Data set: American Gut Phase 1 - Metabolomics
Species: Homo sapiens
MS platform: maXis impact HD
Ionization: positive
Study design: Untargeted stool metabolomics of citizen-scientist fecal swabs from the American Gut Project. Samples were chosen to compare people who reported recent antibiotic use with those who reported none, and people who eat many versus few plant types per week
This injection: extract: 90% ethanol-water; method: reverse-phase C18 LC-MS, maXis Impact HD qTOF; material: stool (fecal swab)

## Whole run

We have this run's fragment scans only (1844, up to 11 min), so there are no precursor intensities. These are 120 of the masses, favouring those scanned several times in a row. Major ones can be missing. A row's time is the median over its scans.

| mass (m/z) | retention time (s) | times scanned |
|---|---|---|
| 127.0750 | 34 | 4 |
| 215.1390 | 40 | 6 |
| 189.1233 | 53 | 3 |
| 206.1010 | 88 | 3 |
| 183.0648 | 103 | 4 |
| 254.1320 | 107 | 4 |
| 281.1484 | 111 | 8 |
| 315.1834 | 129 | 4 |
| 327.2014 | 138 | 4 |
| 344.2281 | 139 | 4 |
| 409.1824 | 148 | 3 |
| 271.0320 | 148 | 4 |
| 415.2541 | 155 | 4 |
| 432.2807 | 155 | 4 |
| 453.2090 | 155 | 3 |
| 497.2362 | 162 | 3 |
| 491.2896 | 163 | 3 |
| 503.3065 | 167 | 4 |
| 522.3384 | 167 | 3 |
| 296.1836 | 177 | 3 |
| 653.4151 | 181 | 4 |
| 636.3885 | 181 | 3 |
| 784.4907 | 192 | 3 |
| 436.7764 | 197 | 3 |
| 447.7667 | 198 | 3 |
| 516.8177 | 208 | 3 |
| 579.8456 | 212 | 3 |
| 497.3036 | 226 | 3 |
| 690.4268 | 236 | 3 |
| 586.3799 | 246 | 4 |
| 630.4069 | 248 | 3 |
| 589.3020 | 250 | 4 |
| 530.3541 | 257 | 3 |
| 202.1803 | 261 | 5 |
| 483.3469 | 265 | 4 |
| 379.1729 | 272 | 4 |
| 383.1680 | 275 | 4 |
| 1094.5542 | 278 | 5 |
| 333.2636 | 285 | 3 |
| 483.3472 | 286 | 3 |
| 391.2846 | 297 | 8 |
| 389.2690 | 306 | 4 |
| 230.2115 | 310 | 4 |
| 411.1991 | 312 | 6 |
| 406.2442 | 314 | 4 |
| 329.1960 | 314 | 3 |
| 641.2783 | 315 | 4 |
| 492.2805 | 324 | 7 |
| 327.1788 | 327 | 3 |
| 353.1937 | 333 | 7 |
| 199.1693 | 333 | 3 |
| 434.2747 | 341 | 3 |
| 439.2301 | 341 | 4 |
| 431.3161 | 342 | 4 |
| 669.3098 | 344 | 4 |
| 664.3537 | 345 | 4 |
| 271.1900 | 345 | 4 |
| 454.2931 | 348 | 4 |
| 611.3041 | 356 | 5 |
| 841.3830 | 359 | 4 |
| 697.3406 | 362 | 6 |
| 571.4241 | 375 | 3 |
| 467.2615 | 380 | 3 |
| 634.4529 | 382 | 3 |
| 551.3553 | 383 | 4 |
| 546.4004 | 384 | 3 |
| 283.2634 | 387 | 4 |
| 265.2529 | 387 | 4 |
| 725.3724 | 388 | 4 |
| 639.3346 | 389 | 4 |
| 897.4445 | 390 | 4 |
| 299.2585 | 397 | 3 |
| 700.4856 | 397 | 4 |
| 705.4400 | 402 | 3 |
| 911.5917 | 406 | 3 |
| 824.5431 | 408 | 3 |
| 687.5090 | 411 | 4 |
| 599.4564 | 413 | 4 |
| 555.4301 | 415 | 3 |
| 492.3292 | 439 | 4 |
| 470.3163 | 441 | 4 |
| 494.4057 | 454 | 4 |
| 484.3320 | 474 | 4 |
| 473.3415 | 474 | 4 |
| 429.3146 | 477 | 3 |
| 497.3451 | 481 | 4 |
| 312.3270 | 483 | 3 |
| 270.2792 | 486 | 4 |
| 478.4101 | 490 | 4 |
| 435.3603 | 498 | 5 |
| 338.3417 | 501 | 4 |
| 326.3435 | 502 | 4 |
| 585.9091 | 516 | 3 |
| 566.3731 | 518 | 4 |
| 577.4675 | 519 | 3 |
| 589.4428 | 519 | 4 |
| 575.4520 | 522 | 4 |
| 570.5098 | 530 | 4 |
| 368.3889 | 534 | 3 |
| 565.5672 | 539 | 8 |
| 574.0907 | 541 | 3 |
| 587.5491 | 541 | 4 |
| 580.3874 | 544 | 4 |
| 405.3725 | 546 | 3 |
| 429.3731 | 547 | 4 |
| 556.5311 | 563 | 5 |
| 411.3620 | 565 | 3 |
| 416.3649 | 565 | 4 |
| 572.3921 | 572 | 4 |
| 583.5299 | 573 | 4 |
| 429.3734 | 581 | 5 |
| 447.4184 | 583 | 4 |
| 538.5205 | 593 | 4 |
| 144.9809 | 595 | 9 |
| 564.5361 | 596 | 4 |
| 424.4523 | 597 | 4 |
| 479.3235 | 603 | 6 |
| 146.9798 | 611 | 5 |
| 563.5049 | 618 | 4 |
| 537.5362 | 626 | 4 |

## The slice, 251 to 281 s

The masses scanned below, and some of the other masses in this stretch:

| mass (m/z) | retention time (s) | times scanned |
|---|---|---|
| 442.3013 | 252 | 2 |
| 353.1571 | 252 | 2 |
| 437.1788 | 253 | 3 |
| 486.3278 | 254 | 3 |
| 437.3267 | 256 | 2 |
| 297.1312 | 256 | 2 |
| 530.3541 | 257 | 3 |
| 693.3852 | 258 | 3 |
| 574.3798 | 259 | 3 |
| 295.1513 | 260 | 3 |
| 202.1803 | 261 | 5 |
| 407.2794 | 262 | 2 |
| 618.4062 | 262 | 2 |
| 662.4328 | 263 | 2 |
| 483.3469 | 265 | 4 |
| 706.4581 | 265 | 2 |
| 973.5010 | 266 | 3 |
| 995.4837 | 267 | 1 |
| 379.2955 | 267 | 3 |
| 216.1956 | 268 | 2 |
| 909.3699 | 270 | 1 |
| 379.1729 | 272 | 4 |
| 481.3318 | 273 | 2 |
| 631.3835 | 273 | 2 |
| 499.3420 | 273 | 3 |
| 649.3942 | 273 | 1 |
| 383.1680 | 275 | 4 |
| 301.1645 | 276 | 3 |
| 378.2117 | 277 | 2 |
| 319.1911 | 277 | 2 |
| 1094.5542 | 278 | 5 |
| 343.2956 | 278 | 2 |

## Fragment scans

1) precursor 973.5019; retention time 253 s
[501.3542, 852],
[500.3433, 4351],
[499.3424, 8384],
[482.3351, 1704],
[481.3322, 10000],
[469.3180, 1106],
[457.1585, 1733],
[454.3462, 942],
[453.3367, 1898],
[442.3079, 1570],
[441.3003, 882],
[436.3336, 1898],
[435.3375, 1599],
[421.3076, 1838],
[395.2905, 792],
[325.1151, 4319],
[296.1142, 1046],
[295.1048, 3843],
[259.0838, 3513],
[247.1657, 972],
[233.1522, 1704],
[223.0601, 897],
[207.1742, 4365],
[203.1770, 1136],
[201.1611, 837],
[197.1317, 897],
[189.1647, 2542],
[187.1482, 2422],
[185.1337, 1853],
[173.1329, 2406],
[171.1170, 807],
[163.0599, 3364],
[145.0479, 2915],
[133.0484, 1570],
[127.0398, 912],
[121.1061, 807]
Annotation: Ion formula C48H77O20+; adduct and structure open. Likely class: Prenol lipids.
Annotated peaks:
501.3542 = C31H49O5+
500.3433 = C38H44+•
499.3424 = C31H47O5+
481.3322 = C31H45O4+
469.3180 = C26H45O7+
457.1585 = C35H21O+
453.3367 = C30H45O3+
442.3079 = C28H42O4+•
441.3003 = C28H41O4+
436.3336 = C30H44O2+•
421.3076 = C29H41O2+
233.1522 = C15H21O2+
223.0601 = C11H11O5+
207.1742 = C14H23O+
197.1317 = C15H17+
187.1482 = C14H19+
173.1329 = C13H17+
171.1170 = C13H15+
163.0599 = C6H11O5+
133.0484 = C5H9O4+

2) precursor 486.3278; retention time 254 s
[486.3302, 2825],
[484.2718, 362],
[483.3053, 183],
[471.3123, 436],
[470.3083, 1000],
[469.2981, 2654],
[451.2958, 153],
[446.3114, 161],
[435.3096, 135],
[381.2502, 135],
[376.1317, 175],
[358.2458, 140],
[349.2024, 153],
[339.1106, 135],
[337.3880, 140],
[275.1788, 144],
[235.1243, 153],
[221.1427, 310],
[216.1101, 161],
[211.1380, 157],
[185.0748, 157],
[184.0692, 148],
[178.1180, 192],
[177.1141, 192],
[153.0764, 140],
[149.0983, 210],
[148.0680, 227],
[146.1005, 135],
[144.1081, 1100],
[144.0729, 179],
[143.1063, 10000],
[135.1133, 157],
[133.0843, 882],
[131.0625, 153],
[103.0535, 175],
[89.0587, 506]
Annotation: C22H48NO10+; most likely C22H44O10 as [M+NH4]+. No structure assigned.
Candidates for C22H44O10 [M+NH4]+, with the chance of each:
CCCCCC(=O)OCCOCCOCCOCCOCCOCCOCCOCCO (45%)
other (55%)
Annotated peaks:
486.3302 = precursor
469.2981 = C22H45O10+ loss of NH3
143.1063 = C8H15O2+
89.0587 = C4H9O2+

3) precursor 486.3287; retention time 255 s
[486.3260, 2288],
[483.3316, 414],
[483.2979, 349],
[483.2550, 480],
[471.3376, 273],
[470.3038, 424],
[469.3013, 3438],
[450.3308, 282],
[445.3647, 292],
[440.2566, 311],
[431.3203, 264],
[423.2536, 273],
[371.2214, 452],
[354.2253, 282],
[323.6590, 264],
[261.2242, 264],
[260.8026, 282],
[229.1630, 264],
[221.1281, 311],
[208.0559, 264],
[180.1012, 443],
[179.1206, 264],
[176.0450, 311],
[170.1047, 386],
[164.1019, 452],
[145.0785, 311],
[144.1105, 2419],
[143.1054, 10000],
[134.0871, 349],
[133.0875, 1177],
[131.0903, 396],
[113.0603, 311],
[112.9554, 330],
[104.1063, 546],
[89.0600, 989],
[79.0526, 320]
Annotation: C22H48NO10+; most likely C22H44O10 as [M+NH4]+. No structure assigned.
Candidates for C22H44O10 [M+NH4]+, with the chance of each:
CCCCCC(=O)OCCOCCOCCOCCOCCOCCOCCOCCO (45%)
other (55%)
Annotated peaks:
486.3260 = precursor
469.3013 = C22H45O10+ loss of NH3
180.1012 = C10H14NO2+
143.1054 = C8H15O2+
89.0600 = C4H9O2+

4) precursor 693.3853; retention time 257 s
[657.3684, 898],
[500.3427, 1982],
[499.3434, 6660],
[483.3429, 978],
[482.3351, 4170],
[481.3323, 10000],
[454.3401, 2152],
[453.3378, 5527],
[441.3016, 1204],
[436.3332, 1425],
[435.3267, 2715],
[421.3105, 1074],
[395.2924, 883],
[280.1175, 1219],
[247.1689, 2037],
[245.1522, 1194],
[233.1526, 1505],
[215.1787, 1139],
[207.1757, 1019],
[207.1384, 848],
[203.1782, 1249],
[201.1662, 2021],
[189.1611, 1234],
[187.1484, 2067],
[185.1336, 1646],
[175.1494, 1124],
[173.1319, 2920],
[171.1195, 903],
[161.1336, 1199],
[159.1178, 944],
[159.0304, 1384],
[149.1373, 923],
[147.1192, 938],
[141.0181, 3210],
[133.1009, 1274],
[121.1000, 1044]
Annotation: C37H57O12+; most likely C37H56O12 as [M+H]+. No structure assigned.
Annotated peaks:
499.3434 = C31H47O5+
481.3323 = C31H45O4+
453.3378 = C30H45O3+
441.3016 = C28H41O4+
436.3332 = C30H44O2+•
435.3267 = C30H43O2+
421.3105 = C29H41O2+
395.2924 = C27H39O2+
247.1689 = C16H23O2+
245.1522 = C16H21O2+
233.1526 = C15H21O2+
215.1787 = C16H23+
207.1384 = C13H19O2+
203.1782 = C15H23+
187.1484 = C14H19+
173.1319 = C13H17+
141.0181 = C6H5O4+
121.1000 = C9H13+

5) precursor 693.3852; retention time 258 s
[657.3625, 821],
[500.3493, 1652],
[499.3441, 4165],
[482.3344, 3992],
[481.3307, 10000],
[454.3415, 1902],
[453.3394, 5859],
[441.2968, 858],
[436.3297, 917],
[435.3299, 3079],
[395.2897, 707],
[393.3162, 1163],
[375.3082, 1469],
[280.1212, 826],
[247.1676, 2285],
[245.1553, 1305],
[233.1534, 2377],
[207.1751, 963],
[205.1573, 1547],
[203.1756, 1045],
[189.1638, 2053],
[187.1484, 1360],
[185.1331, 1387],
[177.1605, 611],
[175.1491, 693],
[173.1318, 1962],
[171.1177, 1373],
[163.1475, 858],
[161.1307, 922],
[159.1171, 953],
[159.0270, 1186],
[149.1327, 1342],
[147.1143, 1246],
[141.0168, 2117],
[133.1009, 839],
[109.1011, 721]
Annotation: C37H57O12+; most likely C37H56O12 as [M+H]+. No structure assigned.
Annotated peaks:
657.3625 = C37H53O10+ loss of 2 H2O
481.3307 = C31H45O4+
453.3394 = C23H49O8+
441.2968 = C28H41O4+
435.3299 = C23H47O7+
393.3162 = C28H41O+
375.3082 = C21H43O5+
247.1676 = C16H23O2+
233.1534 = C15H21O2+
207.1751 = C14H23O+
205.1573 = C14H21O+
189.1638 = C14H21+
187.1484 = C14H19+
185.1331 = C14H17+
173.1318 = C13H17+
163.1475 = C12H19+
159.1171 = C12H15+
149.1327 = C11H17+
109.1011 = C8H13+

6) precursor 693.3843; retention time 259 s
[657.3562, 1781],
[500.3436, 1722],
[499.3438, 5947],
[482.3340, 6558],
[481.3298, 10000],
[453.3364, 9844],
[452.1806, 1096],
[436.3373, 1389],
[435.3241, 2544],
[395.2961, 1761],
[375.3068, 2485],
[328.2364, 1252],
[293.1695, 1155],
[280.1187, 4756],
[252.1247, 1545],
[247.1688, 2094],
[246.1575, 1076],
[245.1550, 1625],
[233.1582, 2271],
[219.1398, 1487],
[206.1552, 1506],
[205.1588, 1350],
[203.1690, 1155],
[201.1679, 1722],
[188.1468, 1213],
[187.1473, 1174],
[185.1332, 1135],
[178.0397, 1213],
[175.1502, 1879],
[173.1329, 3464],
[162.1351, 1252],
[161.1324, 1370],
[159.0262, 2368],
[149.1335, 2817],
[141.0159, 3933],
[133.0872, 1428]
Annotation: Ion formula C37H57O12+; adduct and structure open. This scan alone may not settle the call.

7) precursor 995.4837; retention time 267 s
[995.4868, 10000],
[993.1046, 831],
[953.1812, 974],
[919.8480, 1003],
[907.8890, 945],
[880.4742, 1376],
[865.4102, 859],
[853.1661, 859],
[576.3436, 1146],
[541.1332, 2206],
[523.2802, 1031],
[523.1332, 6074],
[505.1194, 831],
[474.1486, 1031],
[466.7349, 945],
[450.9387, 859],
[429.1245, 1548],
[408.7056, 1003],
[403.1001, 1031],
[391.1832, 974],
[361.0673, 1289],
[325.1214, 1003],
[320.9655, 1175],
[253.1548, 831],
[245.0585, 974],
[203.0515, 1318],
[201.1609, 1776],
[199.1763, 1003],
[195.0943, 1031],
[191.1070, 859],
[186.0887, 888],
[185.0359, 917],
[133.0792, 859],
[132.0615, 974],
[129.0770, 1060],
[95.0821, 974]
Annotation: Ion formula probably C48H76NaO20+.

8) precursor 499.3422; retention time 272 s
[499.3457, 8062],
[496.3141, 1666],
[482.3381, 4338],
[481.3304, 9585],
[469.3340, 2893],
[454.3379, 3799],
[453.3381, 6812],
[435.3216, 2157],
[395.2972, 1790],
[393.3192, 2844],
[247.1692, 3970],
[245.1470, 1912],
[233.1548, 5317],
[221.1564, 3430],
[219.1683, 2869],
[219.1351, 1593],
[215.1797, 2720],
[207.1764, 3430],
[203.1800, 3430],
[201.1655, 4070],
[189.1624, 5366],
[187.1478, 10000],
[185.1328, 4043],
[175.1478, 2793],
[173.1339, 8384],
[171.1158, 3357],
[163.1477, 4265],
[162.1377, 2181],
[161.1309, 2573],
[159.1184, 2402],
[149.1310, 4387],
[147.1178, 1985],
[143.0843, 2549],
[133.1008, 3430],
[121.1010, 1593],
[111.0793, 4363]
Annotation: Neutral losses: H2O to 481.3304, CH2O2 to 453.3381. Low-mass fragments fit 171.1158 C13H15+, 163.1477 C12H19+, 121.1010 C9H13+.

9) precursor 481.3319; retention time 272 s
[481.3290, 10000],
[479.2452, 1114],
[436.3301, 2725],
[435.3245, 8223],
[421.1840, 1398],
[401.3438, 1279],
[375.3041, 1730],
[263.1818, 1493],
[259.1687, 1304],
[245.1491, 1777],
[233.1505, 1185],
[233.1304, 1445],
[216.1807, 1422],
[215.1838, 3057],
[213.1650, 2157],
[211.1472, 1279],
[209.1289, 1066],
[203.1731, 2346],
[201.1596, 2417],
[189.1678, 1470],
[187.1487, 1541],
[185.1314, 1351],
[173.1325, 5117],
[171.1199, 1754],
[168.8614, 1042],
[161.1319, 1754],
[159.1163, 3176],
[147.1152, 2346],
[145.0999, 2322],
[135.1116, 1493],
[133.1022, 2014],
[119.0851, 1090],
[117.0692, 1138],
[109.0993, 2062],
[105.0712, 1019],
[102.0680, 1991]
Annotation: Neutral losses: CH2O2 to 435.3245. Low-mass fragments fit 173.1325 C13H17+, 161.1319 C12H17+, 159.1163 C12H15+, 135.1116 C5H15N2O2+, 119.0851 C9H11+, 117.0692 C9H9+.

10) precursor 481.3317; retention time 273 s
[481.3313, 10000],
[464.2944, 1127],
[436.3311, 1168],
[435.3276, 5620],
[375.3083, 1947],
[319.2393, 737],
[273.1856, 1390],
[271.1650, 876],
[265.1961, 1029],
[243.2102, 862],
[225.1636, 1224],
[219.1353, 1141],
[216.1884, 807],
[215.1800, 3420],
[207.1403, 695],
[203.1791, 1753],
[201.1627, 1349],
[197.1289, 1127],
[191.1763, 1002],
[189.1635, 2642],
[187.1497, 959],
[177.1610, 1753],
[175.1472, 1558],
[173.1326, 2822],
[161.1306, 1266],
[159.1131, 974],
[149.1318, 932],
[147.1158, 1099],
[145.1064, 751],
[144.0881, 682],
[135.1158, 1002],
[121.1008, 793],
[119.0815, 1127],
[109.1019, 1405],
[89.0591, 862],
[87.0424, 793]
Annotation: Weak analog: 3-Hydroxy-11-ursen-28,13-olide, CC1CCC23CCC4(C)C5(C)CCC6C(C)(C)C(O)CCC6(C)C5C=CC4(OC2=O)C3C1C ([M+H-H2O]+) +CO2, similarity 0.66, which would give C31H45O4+. Neutral losses: CH2O2 to 435.3276. Low-mass fragments fit 173.1326 C13H17+, 149.1318 C11H17+, 147.1158 C11H15+, 135.1158 C10H15+, 121.1008 C9H13+, 109.1019 C8H13+, 89.0591 C4H9O2+. Possible markers: 89.0591 (polyethylene glycol unit).

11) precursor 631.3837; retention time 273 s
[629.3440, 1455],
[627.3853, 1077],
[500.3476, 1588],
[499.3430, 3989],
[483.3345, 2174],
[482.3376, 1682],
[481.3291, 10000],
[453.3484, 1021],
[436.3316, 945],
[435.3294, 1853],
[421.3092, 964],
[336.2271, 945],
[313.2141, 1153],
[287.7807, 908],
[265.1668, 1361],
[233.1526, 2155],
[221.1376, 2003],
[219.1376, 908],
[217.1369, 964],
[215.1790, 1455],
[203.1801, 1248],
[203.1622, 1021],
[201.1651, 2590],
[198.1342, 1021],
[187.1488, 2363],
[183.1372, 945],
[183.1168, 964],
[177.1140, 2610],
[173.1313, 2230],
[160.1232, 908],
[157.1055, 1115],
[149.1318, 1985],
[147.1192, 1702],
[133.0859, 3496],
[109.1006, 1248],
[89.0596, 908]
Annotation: Ion formula probably C36H55O9+.
Annotated peaks:
499.3430 = C31H47O5+
482.3376 = C31H46O4+•
481.3291 = C31H45O4+
453.3484 = C34H45+
435.3294 = C23H47O7+
421.3092 = C29H41O2+
313.2141 = C21H29O2+
233.1526 = C15H21O2+
219.1376 = C14H19O2+
215.1790 = C16H23+
203.1801 = C15H23+
187.1488 = C14H19+
183.1372 = C11H19O2+
183.1168 = C14H15+
173.1313 = C13H17+
149.1318 = C11H17+
109.1006 = C8H13+

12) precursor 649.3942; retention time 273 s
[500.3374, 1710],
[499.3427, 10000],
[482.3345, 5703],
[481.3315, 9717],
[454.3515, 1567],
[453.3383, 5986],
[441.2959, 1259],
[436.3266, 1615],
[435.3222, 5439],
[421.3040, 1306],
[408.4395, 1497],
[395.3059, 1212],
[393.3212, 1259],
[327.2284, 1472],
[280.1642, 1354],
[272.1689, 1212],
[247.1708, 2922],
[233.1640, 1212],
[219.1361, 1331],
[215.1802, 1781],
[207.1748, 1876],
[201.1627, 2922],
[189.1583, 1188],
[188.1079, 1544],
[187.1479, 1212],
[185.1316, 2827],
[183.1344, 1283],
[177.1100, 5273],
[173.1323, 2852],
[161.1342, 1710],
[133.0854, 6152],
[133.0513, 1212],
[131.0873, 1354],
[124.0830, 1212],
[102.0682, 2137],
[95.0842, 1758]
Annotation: Ion formula C36H57O10+; adduct and structure open.
Annotated peaks:
499.3427 = C31H47O5+
481.3315 = C31H45O4+
453.3383 = C30H45O3+
393.3212 = C21H45O6+
215.1802 = C16H23+
207.1748 = C14H23O+
201.1627 = C15H21+
187.1479 = C14H19+
185.1316 = C14H17+
173.1323 = C13H17+

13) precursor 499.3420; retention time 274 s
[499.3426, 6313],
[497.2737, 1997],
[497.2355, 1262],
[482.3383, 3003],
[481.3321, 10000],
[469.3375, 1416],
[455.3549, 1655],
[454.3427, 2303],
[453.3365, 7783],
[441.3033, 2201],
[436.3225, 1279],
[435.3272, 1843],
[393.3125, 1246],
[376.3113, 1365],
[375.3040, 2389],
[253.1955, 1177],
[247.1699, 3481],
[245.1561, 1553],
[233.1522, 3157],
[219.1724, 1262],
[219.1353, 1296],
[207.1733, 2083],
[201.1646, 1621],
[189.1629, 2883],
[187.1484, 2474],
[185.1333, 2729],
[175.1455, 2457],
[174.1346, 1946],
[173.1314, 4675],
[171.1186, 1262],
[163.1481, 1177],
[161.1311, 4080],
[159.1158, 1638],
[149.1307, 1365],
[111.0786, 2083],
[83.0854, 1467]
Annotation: C31H47O5+; most likely C31H46O5 as [M+H]+. No structure assigned.
Annotated peaks:
499.3426 = precursor
481.3321 = C31H45O4+ loss of H2O
453.3365 = C30H45O3+ loss of CH2O2
435.3272 = C30H43O2+ loss of CH2O2 + H2O
393.3125 = C28H41O+
376.3113 = C28H40+•
375.3040 = C28H39+
253.1955 = C19H25+
247.1699 = C16H23O2+
233.1522 = C15H21O2+
207.1733 = C14H23O+
201.1646 = C15H21+
189.1629 = C14H21+
187.1484 = C14H19+
173.1314 = C13H17+
163.1481 = C12H19+
159.1158 = C12H15+
83.0854 = C6H11+

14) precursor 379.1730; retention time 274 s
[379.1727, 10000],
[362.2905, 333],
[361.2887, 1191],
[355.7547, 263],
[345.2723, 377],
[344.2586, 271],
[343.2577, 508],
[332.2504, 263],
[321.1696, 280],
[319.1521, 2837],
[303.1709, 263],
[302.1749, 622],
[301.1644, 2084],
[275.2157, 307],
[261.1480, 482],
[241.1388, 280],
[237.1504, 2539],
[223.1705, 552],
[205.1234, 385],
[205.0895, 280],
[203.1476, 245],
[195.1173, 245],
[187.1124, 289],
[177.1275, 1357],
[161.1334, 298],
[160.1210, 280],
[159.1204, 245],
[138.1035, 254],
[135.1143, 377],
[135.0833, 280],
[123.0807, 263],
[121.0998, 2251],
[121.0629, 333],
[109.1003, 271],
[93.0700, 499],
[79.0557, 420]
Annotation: Ion formula probably C18H28NaO7+.

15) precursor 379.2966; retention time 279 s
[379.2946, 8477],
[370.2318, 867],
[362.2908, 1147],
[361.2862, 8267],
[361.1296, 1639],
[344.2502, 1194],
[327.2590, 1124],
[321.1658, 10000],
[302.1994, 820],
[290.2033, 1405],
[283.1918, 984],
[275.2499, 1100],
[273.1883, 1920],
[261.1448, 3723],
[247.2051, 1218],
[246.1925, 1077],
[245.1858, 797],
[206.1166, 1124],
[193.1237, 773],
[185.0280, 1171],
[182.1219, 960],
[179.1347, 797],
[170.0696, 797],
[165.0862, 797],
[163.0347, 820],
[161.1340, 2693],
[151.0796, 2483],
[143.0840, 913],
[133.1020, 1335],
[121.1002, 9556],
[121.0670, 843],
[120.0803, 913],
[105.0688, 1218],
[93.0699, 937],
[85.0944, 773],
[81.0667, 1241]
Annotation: Ion formula probably C22H39N2O3+. This scan alone may not settle the call.

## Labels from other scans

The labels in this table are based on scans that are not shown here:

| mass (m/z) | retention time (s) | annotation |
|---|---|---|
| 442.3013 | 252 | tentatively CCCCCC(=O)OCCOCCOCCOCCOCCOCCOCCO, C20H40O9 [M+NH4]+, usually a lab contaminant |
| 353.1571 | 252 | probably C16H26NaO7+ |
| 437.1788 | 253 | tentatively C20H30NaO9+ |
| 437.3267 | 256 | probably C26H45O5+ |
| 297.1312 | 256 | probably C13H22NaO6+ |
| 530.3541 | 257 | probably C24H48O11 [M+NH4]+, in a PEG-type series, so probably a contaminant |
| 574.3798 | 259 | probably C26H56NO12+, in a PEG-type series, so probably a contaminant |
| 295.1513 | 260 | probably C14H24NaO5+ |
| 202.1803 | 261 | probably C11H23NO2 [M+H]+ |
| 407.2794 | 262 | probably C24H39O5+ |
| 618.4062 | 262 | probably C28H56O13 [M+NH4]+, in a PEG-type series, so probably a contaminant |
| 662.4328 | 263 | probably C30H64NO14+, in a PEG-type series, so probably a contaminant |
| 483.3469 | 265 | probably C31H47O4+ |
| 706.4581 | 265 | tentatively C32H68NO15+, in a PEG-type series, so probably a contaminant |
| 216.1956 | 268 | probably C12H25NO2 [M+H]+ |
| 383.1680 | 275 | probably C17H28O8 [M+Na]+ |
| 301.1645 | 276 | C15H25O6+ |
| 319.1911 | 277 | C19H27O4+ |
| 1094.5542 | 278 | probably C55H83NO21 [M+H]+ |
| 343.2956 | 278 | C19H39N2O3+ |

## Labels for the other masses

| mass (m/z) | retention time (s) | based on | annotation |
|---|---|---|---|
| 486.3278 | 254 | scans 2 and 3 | probably C22H44O10 [M+NH4]+, in a PEG-type series, so probably a contaminant |
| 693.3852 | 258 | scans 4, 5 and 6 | probably C37H56O12 [M+H]+ |
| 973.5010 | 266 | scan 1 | C48H77O20+ |
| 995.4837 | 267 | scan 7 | tentatively C48H76NaO20+ |
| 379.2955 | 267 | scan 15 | tentatively C22H39N2O3+ |
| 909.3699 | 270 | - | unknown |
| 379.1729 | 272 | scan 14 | tentatively C18H28NaO7+ |
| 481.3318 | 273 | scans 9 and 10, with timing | probably [M+H-H2O]+ of the molecule that gives 499.3420 (C31H46O5) |
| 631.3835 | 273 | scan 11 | tentatively C36H55O9+ |
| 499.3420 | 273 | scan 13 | probably C31H46O5 [M+H]+ |
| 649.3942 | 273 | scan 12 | C36H57O10+ |
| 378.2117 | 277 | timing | probably [M+NH4]+ of the molecule that gives 383.1680 (C17H28O8) |

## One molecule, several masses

- At 273 s, 2 masses probably come from one molecule, C31H46O5: 499.3420 [M+H]+ and 481.3318 [M+H-H2O]+.
- At 275 s, 2 masses probably come from one molecule, C17H28O8: 383.1680 [M+Na]+ and 378.2117 [M+NH4]+.